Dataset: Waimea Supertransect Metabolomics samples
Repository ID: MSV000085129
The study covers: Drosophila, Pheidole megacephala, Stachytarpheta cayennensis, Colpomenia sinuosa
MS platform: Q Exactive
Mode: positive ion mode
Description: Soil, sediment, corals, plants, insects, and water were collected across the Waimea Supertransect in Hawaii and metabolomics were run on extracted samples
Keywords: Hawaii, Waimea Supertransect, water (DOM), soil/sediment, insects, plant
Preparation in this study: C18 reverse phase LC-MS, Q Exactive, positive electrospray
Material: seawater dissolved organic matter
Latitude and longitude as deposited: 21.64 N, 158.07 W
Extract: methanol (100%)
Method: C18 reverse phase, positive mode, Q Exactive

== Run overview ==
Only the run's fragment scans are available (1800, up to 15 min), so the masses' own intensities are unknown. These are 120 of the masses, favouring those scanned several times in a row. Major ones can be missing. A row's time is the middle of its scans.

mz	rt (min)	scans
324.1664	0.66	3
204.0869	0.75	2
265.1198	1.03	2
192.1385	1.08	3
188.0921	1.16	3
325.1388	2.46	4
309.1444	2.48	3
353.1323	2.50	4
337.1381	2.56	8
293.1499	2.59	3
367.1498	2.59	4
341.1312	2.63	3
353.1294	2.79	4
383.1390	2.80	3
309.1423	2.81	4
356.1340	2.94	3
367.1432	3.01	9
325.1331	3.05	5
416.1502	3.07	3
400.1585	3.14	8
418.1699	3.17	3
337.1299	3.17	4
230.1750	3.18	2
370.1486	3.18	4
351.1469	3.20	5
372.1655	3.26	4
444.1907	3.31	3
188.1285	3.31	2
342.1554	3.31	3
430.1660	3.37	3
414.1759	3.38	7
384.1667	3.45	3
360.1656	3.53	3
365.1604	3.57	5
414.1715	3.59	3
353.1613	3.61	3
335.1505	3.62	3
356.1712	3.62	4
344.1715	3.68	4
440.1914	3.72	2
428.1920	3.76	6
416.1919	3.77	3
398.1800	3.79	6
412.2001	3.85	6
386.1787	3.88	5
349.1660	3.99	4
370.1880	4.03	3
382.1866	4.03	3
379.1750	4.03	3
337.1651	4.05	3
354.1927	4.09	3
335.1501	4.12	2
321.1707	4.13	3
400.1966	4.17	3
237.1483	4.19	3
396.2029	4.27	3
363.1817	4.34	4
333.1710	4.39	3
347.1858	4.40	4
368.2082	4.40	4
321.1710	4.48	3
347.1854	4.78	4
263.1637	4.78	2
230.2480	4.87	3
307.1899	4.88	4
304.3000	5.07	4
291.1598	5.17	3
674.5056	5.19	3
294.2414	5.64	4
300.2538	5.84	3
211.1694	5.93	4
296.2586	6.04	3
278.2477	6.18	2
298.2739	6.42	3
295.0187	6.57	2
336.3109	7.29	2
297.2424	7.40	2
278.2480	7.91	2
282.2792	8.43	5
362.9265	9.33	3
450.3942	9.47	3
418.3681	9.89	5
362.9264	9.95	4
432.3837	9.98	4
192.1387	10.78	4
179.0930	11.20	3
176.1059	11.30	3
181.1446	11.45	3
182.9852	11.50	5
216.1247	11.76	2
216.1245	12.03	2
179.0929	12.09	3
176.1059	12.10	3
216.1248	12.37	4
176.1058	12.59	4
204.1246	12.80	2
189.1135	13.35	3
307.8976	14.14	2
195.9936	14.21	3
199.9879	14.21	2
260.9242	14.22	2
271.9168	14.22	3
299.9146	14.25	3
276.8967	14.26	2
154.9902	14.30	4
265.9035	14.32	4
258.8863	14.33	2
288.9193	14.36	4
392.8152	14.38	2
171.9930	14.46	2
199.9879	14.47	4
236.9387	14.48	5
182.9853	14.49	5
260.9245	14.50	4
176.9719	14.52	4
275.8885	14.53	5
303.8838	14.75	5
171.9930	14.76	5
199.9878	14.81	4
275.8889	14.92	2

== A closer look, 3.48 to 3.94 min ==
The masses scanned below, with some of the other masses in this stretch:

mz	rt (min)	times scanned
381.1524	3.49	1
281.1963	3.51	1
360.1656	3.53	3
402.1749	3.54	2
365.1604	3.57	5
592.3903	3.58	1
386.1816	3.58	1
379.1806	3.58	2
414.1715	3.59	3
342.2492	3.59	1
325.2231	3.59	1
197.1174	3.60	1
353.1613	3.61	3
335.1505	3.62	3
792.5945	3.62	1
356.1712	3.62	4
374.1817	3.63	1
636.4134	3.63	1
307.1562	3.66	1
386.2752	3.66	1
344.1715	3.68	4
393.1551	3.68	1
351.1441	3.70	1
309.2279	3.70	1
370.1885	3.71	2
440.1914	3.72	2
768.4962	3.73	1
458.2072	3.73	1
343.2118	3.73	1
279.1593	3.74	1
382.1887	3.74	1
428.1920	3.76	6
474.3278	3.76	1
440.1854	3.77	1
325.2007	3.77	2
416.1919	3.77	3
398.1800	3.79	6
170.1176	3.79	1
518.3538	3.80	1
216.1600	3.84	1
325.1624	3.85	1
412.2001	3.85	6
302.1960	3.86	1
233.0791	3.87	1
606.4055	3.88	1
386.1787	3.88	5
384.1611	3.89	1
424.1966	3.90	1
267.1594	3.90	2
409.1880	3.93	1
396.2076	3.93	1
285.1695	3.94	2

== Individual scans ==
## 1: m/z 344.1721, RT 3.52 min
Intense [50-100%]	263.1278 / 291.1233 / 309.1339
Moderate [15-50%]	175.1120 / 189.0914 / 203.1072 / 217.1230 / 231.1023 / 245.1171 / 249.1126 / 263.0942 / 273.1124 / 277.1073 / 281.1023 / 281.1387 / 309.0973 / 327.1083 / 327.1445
Likely formula C16H22O7 ([M+NH4]+, ion C16H26NO7+). Estimated probability 0.98.
Assigned peaks:
- 175.1120 = C12H15O+
- 189.0914 = C12H13O2+
- 203.1072 = C13H15O2+
- 217.1230 = C14H17O2+
- 231.1023 = C14H15O3+
- 245.1171 = C15H17O3+
- 249.1126 = C14H17O4+
- 263.1278 = C15H19O4+
- 273.1124 = C16H17O4+
- 277.1073 = C15H17O5+
- 281.1023 = C14H17O6+
- 281.1387 = C15H21O5+ loss of CH5NO2
- 291.1233 = C16H19O5+ loss of 2 H2O + NH3
- 309.1339 = C16H21O6+ loss of H2O + NH3
- 327.1445 = C16H23O7+ loss of NH3

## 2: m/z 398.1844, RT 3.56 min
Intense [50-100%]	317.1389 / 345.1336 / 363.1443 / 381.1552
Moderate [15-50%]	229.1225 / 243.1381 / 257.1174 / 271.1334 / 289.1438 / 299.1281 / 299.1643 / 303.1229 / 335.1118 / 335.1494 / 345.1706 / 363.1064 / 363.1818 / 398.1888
Likely formula C19H24O8 ([M+NH4]+, ion C19H28NO8+). Estimated probability 0.98.
Assigned peaks:
- 229.1225 = C15H17O2+
- 243.1381 = C16H19O2+
- 257.1174 = C16H17O3+
- 271.1334 = C17H19O3+
- 289.1438 = C17H21O4+
- 299.1281 = C18H19O4+
- 303.1229 = C17H19O5+
- 317.1389 = C18H21O5+
- 335.1118 = C17H19O7+
- 335.1494 = C18H23O6+ loss of CH5NO2
- 345.1336 = C19H21O6+ loss of 2 H2O + NH3
- 363.1443 = C19H23O7+ loss of H2O + NH3
- 381.1552 = C19H25O8+ loss of NH3

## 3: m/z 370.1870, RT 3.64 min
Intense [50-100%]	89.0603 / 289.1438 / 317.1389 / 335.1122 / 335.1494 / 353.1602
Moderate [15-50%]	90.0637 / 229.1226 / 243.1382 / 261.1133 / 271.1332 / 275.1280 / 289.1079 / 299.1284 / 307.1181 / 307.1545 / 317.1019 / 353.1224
Likely formula C18H24O7 ([M+NH4]+, ion C18H28NO7+). Estimated probability 0.97.
Assigned peaks:
- 89.0603 = C4H9O2+
- 229.1226 = C15H17O2+
- 243.1382 = C16H19O2+
- 261.1133 = C15H17O4+
- 271.1332 = C17H19O3+
- 275.1280 = C16H19O4+
- 289.1079 = C16H17O5+
- 289.1438 = C17H21O4+
- 299.1284 = C18H19O4+
- 307.1181 = C16H19O6+
- 307.1545 = C17H23O5+ loss of CH5NO2
- 317.1389 = C18H21O5+ loss of 2 H2O + NH3
- 335.1494 = C18H23O6+ loss of H2O + NH3
- 353.1602 = C18H25O7+ loss of NH3

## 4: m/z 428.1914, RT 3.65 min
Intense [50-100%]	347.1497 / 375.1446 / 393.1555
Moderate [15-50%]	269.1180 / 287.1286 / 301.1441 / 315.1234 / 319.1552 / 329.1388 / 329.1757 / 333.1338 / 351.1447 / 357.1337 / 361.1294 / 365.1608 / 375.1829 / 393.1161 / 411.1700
Likely formula C20H26O9 ([M+NH4]+, ion C20H30NO9+). Estimated probability 0.99.
Assigned peaks:
- 269.1180 = C17H17O3+
- 287.1286 = C17H19O4+
- 301.1441 = C18H21O4+
- 315.1234 = C18H19O5+
- 319.1552 = C18H23O5+
- 329.1388 = C19H21O5+
- 333.1338 = C18H21O6+
- 347.1497 = C19H23O6+
- 351.1447 = C18H23O7+ loss of C2H7NO2
- 357.1337 = C20H21O6+
- 361.1294 = C19H21O7+
- 365.1608 = C19H25O7+ loss of CH5NO2
- 375.1446 = C20H23O7+ loss of 2 H2O + NH3
- 393.1555 = C20H25O8+ loss of H2O + NH3

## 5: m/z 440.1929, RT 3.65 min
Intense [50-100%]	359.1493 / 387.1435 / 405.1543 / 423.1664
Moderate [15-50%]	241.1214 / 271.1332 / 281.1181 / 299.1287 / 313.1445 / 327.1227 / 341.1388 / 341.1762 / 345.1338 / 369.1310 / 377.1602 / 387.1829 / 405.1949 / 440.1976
Likely formula C21H26O9 ([M+NH4]+, ion C21H30NO9+). Estimated probability 0.97.
Assigned peaks:
- 271.1332 = C17H19O3+
- 281.1181 = C18H17O3+
- 299.1287 = C18H19O4+
- 313.1445 = C19H21O4+
- 327.1227 = C19H19O5+
- 341.1388 = C20H21O5+
- 345.1338 = C19H21O6+
- 359.1493 = C20H23O6+
- 377.1602 = C20H25O7+ loss of CH5NO2
- 387.1435 = C21H23O7+ loss of 2 H2O + NH3
- 405.1543 = C21H25O8+ loss of H2O + NH3
- 423.1664 = C21H27O9+ loss of NH3
- 440.1976 = C21H30NO9+ precursor

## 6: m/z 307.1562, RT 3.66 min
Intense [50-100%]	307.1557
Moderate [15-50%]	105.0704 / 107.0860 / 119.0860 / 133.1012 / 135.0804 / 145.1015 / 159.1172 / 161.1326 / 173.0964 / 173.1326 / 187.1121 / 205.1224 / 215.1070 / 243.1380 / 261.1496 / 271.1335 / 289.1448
Precursor ion composition C17H23O5+; no structure assigned.
Assigned peaks:
- 105.0704 = C8H9+
- 107.0860 = C8H11+
- 119.0860 = C9H11+
- 133.1012 = C10H13+
- 135.0804 = C9H11O+
- 145.1015 = C11H13+
- 159.1172 = C12H15+
- 161.1326 = C12H17+
- 173.0964 = C12H13O+
- 173.1326 = C13H17+
- 187.1121 = C13H15O+
- 205.1224 = C13H17O2+
- 215.1070 = C14H15O2+ loss of C3H8O3
- 243.1380 = C16H19O2+ loss of CH2O2 + H2O
- 261.1496 = C16H21O3+ loss of CH2O2
- 271.1335 = C17H19O3+ loss of 2 H2O
- 289.1448 = C17H21O4+ loss of H2O
- 307.1557 = C17H23O5+ precursor

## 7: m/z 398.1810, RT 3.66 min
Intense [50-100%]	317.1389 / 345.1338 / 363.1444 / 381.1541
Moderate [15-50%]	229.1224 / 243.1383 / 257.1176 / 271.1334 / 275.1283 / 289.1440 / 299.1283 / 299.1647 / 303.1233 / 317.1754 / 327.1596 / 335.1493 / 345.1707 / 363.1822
Likely formula C19H24O8 ([M+NH4]+, ion C19H28NO8+). Estimated probability 0.98.
Assigned peaks:
- 229.1224 = C15H17O2+
- 243.1383 = C16H19O2+
- 257.1176 = C16H17O3+
- 271.1334 = C17H19O3+
- 275.1283 = C16H19O4+
- 289.1440 = C17H21O4+
- 299.1283 = C18H19O4+
- 303.1233 = C17H19O5+
- 317.1389 = C18H21O5+
- 335.1493 = C18H23O6+ loss of CH5NO2
- 345.1338 = C19H21O6+ loss of 2 H2O + NH3
- 363.1444 = C19H23O7+ loss of H2O + NH3
- 381.1541 = C19H25O8+ loss of NH3

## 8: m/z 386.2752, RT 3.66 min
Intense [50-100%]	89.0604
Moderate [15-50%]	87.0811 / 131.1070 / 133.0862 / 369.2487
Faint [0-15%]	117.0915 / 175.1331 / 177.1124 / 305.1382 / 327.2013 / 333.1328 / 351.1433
Likely formula C17H36O8 ([M+NH4]+, ion C17H40NO8+). Estimated probability 0.99. Likely class: Organooxygen compounds.
Assigned peaks:
- 87.0811 = C5H11O+
- 89.0604 = C4H9O2+
- 117.0915 = C6H13O2+
- 131.1070 = C7H15O2+
- 133.0862 = C6H13O3+
- 175.1331 = C9H19O3+
- 177.1124 = C8H17O4+
- 327.2013 = C14H31O8+ loss of C3H9N
- 369.2487 = C17H37O8+ loss of NH3
Chance of each structure for C17H36O8 [M+NH4]+:
- 27% CCCOCCOCCOCCOCCOCCOCCOCCO
- 7% CC(C)OCCOCCOCCOCCOCCOCCOCCO
- 66% none of these

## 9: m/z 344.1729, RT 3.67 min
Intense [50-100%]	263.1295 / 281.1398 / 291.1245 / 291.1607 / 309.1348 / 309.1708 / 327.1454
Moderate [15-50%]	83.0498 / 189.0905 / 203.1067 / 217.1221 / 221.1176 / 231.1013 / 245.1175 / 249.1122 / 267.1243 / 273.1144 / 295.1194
Likely formula C16H22O7 ([M+NH4]+, ion C16H26NO7+). Estimated probability 0.96.
Assigned peaks:
- 83.0498 = C5H7O+
- 203.1067 = C13H15O2+
- 217.1221 = C14H17O2+
- 221.1176 = C13H17O3+
- 231.1013 = C14H15O3+
- 245.1175 = C15H17O3+
- 249.1122 = C14H17O4+
- 263.1295 = C15H19O4+
- 267.1243 = C14H19O5+ loss of C2H7NO2
- 273.1144 = C16H17O4+
- 281.1398 = C15H21O5+ loss of CH5NO2
- 291.1245 = C16H19O5+ loss of 2 H2O + NH3
- 295.1194 = C15H19O6+
- 309.1348 = C16H21O6+ loss of H2O + NH3
- 327.1454 = C16H23O7+ loss of NH3

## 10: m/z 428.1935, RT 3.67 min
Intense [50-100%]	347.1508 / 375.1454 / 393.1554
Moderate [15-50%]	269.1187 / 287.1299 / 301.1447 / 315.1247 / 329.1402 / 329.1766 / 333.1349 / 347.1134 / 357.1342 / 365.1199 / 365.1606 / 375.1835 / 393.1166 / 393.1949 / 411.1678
Likely formula C20H26O9 ([M+NH4]+, ion C20H30NO9+). Estimated probability 0.98.
Assigned peaks:
- 269.1187 = C17H17O3+
- 287.1299 = C17H19O4+
- 301.1447 = C18H21O4+
- 315.1247 = C18H19O5+
- 329.1402 = C19H21O5+
- 333.1349 = C18H21O6+
- 347.1134 = C18H19O7+
- 347.1508 = C19H23O6+
- 357.1342 = C20H21O6+
- 365.1606 = C19H25O7+ loss of CH5NO2
- 375.1454 = C20H23O7+ loss of 2 H2O + NH3
- 393.1554 = C20H25O8+ loss of H2O + NH3
- 411.1678 = C20H27O9+ loss of NH3

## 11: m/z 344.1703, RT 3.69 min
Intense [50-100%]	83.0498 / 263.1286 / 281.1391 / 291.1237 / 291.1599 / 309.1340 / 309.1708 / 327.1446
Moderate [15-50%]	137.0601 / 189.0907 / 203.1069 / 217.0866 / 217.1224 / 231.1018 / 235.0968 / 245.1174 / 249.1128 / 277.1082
Likely formula C16H22O7 ([M+NH4]+, ion C16H26NO7+). Estimated probability 0.78.
Assigned peaks:
- 83.0498 = C5H7O+
- 137.0601 = C8H9O2+
- 189.0907 = C12H13O2+
- 203.1069 = C13H15O2+
- 217.0866 = C13H13O3+
- 217.1224 = C14H17O2+
- 231.1018 = C14H15O3+
- 235.0968 = C13H15O4+
- 245.1174 = C15H17O3+
- 249.1128 = C14H17O4+
- 263.1286 = C15H19O4+
- 277.1082 = C15H17O5+
- 281.1391 = C15H21O5+ loss of CH5NO2
- 291.1237 = C16H19O5+ loss of 2 H2O + NH3
- 309.1340 = C16H21O6+ loss of H2O + NH3
- 327.1446 = C16H23O7+ loss of NH3

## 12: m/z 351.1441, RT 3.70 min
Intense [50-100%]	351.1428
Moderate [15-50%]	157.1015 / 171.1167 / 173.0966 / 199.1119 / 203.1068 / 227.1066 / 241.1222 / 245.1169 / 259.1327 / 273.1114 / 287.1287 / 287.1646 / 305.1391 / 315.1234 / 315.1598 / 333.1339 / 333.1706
Likely formula C18H22O7 ([M+H]+, ion C18H23O7+). Estimated probability 0.91.
Assigned peaks:
- 157.1015 = C12H13+
- 171.1167 = C13H15+
- 173.0966 = C12H13O+
- 199.1119 = C14H15O+
- 203.1068 = C13H15O2+
- 227.1066 = C15H15O2+
- 241.1222 = C16H17O2+
- 245.1169 = C15H17O3+
- 259.1327 = C16H19O3+ loss of C2H4O4
- 273.1114 = C16H17O4+ loss of C2H6O3
- 287.1287 = C17H19O4+ loss of CH2O2 + H2O
- 305.1391 = C17H21O5+ loss of CH2O2
- 315.1234 = C18H19O5+ loss of 2 H2O
- 333.1339 = C18H21O6+ loss of H2O
- 351.1428 = C18H23O7+ precursor
Chance of each structure for C18H22O7 [M+H]+:
- 7% CC1C(=O)OC2CC34C5CC(C(C)(C)C)C3C(=O)OC4(C(=O)O5)C21O
- 6% CCc1oc(=O)cc2c1CC1OC(=O)C3(C)C(O)C(O)C(O)C2(C)C13
- 87% none of these

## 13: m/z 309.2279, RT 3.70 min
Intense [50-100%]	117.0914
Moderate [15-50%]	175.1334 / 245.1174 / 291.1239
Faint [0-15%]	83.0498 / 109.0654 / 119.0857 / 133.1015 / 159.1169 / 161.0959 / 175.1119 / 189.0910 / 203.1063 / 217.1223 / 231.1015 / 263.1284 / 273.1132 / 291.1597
Likely formula C15H32O6 ([M+H]+, ion C15H33O6+). Estimated probability 0.97.
Assigned peaks:
- 83.0498 = C5H7O+
- 109.0654 = C7H9O+
- 117.0914 = C6H13O2+
- 119.0857 = C9H11+
- 133.1015 = C10H13+
- 159.1169 = C12H15+
- 161.0959 = C11H13O+
- 175.1334 = C9H19O3+

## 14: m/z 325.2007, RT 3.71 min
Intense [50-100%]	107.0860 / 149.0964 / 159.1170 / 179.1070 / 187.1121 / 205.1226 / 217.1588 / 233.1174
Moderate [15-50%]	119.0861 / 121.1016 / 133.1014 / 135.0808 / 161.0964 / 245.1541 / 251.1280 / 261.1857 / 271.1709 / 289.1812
Ion formula C18H29O5+; adduct and structure open. Estimated probability 1.00.
Assigned peaks:
- 107.0860 = C8H11+
- 119.0861 = C9H11+
- 121.1016 = C9H13+
- 133.1014 = C10H13+
- 135.0808 = C9H11O+
- 149.0964 = C10H13O+
- 159.1170 = C12H15+
- 161.0964 = C11H13O+
- 179.1070 = C11H15O2+
- 205.1226 = C13H17O2+
- 217.1588 = C15H21O+
- 245.1541 = C16H21O2+
- 251.1280 = C14H19O4+ loss of C4H10O
- 261.1857 = C17H25O2+ loss of CH2O2 + H2O
- 271.1709 = C18H23O2+ loss of 3 H2O
- 289.1812 = C18H25O3+ loss of 2 H2O

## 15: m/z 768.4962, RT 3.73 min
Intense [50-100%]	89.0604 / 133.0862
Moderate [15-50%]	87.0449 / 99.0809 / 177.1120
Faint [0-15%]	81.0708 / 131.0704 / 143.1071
Likely formula C34H70O17 ([M+NH4]+, ion C34H74NO17+). Estimated probability 0.92. Likely class: Organooxygen compounds.
Assigned peaks:
- 81.0708 = C6H9+
- 87.0449 = C4H7O2+
- 89.0604 = C4H9O2+
- 99.0809 = C6H11O+
- 131.0704 = C6H11O3+
- 133.0862 = C6H13O3+
- 143.1071 = C8H15O2+
- 177.1120 = C8H17O4+
Chance of each structure for C34H70O17 [M+NH4]+:
- 7% CCC(CO)(COCCOCCOCCOCCOCCOCCOCCO)COCCOCCOCCOCCOCCOCCOCCO (in silico)
- 4% CCC(COCCOCCOCCOCCO)(COCCOCCOCCOCCOCCO)COCCOCCOCCOCCOCCO (in silico)
- 89% none of these

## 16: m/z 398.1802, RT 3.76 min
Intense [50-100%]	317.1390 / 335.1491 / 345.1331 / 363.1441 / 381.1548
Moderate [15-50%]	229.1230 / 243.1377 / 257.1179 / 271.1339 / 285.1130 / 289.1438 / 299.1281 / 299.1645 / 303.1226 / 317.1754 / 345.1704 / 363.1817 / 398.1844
Likely formula C19H24O8 ([M+NH4]+, ion C19H28NO8+). Estimated probability 0.98.
Assigned peaks:
- 229.1230 = C15H17O2+
- 243.1377 = C16H19O2+
- 257.1179 = C16H17O3+
- 271.1339 = C17H19O3+
- 285.1130 = C17H17O4+
- 289.1438 = C17H21O4+
- 299.1281 = C18H19O4+
- 303.1226 = C17H19O5+
- 317.1390 = C18H21O5+
- 335.1491 = C18H23O6+ loss of CH5NO2
- 345.1331 = C19H21O6+ loss of 2 H2O + NH3
- 363.1441 = C19H23O7+ loss of H2O + NH3
- 381.1548 = C19H25O8+ loss of NH3
- 398.1844 = C19H28NO8+ precursor

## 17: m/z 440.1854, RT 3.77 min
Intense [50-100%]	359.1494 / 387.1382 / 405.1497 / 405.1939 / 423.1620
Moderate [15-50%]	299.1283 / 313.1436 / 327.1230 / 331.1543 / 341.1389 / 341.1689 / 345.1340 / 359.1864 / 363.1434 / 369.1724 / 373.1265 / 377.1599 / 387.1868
Mass differences fit NH3 to 423.1620, H2O + NH3 to 405.1497. Formula: undetermined. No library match.

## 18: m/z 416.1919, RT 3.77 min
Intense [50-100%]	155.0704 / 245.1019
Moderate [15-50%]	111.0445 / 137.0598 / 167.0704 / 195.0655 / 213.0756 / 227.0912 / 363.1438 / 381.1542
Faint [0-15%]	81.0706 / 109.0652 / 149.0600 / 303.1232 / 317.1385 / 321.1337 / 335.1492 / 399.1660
Likely formula C19H26O9 ([M+NH4]+, ion C19H30NO9+). Estimated probability 0.98.
Assigned peaks:
- 81.0706 = C6H9+
- 109.0652 = C7H9O+
- 111.0445 = C6H7O2+
- 137.0598 = C8H9O2+
- 149.0600 = C9H9O2+
- 155.0704 = C8H11O3+
- 167.0704 = C9H11O3+
- 195.0655 = C10H11O4+
- 213.0756 = C10H13O5+
- 227.0912 = C11H15O5+
- 245.1019 = C11H17O6+
- 303.1232 = C17H19O5+
- 317.1385 = C18H21O5+
- 321.1337 = C17H21O6+
- 335.1492 = C18H23O6+
- 363.1438 = C19H23O7+ loss of 2 H2O + NH3
- 381.1542 = C19H25O8+ loss of H2O + NH3
- 399.1660 = C19H27O9+ loss of NH3

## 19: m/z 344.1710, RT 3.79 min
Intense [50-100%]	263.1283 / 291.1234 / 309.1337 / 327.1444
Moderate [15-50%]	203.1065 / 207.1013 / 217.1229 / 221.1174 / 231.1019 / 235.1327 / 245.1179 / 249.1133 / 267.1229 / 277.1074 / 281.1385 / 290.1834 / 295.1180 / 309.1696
Likely formula C16H22O7 ([M+NH4]+, ion C16H26NO7+). Estimated probability 0.96.
Assigned peaks:
- 203.1065 = C13H15O2+
- 207.1013 = C12H15O3+
- 217.1229 = C14H17O2+
- 221.1174 = C13H17O3+
- 231.1019 = C14H15O3+
- 235.1327 = C14H19O3+
- 245.1179 = C15H17O3+
- 249.1133 = C14H17O4+
- 263.1283 = C15H19O4+
- 267.1229 = C14H19O5+ loss of C2H7NO2
- 277.1074 = C15H17O5+
- 281.1385 = C15H21O5+ loss of CH5NO2
- 291.1234 = C16H19O5+ loss of 2 H2O + NH3
- 295.1180 = C15H19O6+
- 309.1337 = C16H21O6+ loss of H2O + NH3
- 327.1444 = C16H23O7+ loss of NH3

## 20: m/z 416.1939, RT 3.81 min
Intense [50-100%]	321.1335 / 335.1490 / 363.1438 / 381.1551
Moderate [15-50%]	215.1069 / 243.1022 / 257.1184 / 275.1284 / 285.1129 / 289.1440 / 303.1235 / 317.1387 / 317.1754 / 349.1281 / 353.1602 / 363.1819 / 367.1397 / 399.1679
Likely formula C19H26O9 ([M+NH4]+, ion C19H30NO9+). Estimated probability 0.95.
Assigned peaks:
- 215.1069 = C14H15O2+
- 257.1184 = C16H17O3+
- 275.1284 = C16H19O4+
- 285.1129 = C17H17O4+
- 289.1440 = C17H21O4+
- 303.1235 = C17H19O5+
- 317.1387 = C18H21O5+
- 321.1335 = C17H21O6+
- 335.1490 = C18H23O6+
- 349.1281 = C18H21O7+
- 353.1602 = C18H25O7+ loss of CH5NO2
- 363.1438 = C19H23O7+ loss of 2 H2O + NH3
- 367.1397 = C18H23O8+
- 381.1551 = C19H25O8+ loss of H2O + NH3
- 399.1679 = C19H27O9+ loss of NH3

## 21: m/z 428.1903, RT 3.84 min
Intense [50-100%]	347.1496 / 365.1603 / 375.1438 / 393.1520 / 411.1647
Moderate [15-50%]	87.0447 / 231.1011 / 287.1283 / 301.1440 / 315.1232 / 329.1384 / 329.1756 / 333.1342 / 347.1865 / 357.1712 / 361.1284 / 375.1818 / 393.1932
Likely formula C20H26O9 ([M+NH4]+, ion C20H30NO9+). Estimated probability 0.98.
Assigned peaks:
- 87.0447 = C4H7O2+
- 231.1011 = C14H15O3+
- 287.1283 = C17H19O4+
- 301.1440 = C18H21O4+
- 315.1232 = C18H19O5+
- 329.1384 = C19H21O5+
- 333.1342 = C18H21O6+
- 347.1496 = C19H23O6+
- 361.1284 = C19H21O7+
- 365.1603 = C19H25O7+ loss of CH5NO2
- 375.1438 = C20H23O7+ loss of 2 H2O + NH3
- 411.1647 = C20H27O9+ loss of NH3

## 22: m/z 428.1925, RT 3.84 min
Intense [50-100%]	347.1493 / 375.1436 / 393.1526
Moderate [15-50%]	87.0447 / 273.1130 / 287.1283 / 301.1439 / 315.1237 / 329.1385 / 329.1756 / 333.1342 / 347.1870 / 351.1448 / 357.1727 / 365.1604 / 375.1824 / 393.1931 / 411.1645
Likely formula C20H26O9 ([M+NH4]+, ion C20H30NO9+). Estimated probability 0.97.
Assigned peaks:
- 87.0447 = C4H7O2+
- 287.1283 = C17H19O4+
- 301.1439 = C18H21O4+
- 315.1237 = C18H19O5+
- 329.1385 = C19H21O5+
- 333.1342 = C18H21O6+
- 347.1493 = C19H23O6+
- 351.1448 = C18H23O7+ loss of C2H7NO2
- 365.1604 = C19H25O7+ loss of CH5NO2
- 375.1436 = C20H23O7+ loss of 2 H2O + NH3
- 411.1645 = C20H27O9+ loss of NH3

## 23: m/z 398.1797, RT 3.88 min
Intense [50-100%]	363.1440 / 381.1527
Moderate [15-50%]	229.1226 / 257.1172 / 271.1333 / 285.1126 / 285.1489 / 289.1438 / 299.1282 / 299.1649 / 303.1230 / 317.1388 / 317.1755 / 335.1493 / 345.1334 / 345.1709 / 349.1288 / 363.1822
Likely formula C19H24O8 ([M+NH4]+, ion C19H28NO8+). Estimated probability 0.98.
Assigned peaks:
- 229.1226 = C15H17O2+
- 257.1172 = C16H17O3+
- 271.1333 = C17H19O3+
- 285.1126 = C17H17O4+
- 285.1489 = C18H21O3+
- 289.1438 = C17H21O4+
- 299.1282 = C18H19O4+
- 303.1230 = C17H19O5+
- 317.1388 = C18H21O5+
- 335.1493 = C18H23O6+ loss of CH5NO2
- 345.1334 = C19H21O6+ loss of 2 H2O + NH3
- 349.1288 = C18H21O7+
- 363.1440 = C19H23O7+ loss of H2O + NH3

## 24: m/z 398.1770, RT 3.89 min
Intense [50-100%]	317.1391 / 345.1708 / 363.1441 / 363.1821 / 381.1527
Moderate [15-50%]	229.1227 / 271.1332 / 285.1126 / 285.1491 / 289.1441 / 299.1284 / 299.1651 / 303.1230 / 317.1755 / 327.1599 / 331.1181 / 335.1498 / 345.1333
Mass differences fit NH3 to 381.1527. Formula: undetermined. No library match.

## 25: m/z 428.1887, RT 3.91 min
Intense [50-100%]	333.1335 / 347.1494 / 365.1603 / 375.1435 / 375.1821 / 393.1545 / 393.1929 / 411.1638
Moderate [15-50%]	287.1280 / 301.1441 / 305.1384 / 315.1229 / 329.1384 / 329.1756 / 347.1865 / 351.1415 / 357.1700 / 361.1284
Likely formula C20H26O9 ([M+NH4]+, ion C20H30NO9+). Estimated probability 0.96.
Assigned peaks:
- 287.1280 = C17H19O4+
- 301.1441 = C18H21O4+
- 305.1384 = C17H21O5+
- 315.1229 = C18H19O5+
- 329.1384 = C19H21O5+
- 333.1335 = C18H21O6+
- 347.1494 = C19H23O6+
- 361.1284 = C19H21O7+
- 365.1603 = C19H25O7+ loss of CH5NO2
- 375.1435 = C20H23O7+ loss of 2 H2O + NH3
- 393.1545 = C20H25O8+ loss of H2O + NH3

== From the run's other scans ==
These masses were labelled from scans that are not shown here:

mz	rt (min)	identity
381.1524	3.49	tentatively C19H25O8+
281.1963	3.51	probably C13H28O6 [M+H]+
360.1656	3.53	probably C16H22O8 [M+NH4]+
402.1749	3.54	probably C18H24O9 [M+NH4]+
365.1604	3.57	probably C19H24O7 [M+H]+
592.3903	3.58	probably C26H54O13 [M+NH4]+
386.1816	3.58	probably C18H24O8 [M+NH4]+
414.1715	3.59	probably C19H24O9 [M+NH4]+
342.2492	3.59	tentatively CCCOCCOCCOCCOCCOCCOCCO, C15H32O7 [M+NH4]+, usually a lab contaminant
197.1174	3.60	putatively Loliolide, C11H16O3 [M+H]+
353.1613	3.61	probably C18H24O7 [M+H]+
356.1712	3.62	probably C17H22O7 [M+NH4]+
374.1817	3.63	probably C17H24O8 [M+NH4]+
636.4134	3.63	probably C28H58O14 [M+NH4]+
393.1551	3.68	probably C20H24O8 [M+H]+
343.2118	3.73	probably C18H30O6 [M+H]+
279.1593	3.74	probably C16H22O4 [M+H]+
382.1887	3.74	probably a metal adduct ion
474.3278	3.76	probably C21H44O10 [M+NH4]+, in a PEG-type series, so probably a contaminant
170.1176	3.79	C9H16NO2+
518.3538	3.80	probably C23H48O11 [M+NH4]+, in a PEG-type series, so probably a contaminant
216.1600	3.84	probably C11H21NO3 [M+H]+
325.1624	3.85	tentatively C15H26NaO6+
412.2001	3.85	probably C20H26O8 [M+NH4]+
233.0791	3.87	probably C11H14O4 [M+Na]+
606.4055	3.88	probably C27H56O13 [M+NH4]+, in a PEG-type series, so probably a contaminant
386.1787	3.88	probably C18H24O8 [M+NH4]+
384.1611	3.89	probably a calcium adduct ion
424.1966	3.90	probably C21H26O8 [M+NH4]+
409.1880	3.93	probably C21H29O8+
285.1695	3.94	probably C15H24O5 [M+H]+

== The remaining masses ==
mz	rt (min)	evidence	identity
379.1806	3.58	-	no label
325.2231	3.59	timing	probably [M+H]+ of the molecule that gives 342.2492 (tentatively CCCOCCOCCOCCOCCOCCOCCO), usually a lab contaminant
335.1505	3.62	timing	probably [M+H-H2O]+ of the molecule that gives 353.1613 (C18H24O7)
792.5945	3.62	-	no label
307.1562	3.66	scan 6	C17H23O5+
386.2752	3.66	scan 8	probably C17H36O8 [M+NH4]+, in a PEG-type series, so probably a contaminant
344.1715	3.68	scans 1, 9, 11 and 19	probably C16H22O7 [M+NH4]+
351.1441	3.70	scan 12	probably C18H22O7 [M+H]+
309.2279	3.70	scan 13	probably C15H32O6 [M+H]+
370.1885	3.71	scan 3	probably C18H24O7 [M+NH4]+
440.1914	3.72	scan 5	probably C21H26O9 [M+NH4]+
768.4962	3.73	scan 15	probably C34H70O17 [M+NH4]+
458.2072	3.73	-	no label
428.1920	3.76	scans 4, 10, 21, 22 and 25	probably C20H26O9 [M+NH4]+
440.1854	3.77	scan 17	no label
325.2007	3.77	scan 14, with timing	probably [M+H-H2O]+ of the molecule that gives 343.2118 (C18H30O6)
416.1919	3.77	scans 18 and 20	probably C19H26O9 [M+NH4]+
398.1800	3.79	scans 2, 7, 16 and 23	probably C19H24O8 [M+NH4]+
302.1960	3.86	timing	probably [M+NH4]+ of the molecule that gives 285.1695 (C15H24O5)
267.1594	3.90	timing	probably [M+H-H2O]+ of the molecule that gives 285.1695 (C15H24O5)
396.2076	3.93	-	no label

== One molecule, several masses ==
- At 3.59 min, 2 masses probably come from one molecule, tentatively CCCOCCOCCOCCOCCOCCOCCO (C15H32O7), usually a lab contaminant: 342.2492 [M+NH4]+ and 325.2231 [M+H]+.
- At 3.61 min, 2 masses probably come from one molecule, C18H24O7: 353.1613 [M+H]+ and 335.1505 [M+H-H2O]+.
- At 3.73 min, 2 masses probably come from one molecule, C18H30O6: 343.2118 [M+H]+ and 325.2007 [M+H-H2O]+.
- At 3.94 min, 3 masses probably come from one molecule, C15H24O5: 285.1695 [M+H]+, 302.1960 [M+NH4]+ and 267.1594 [M+H-H2O]+.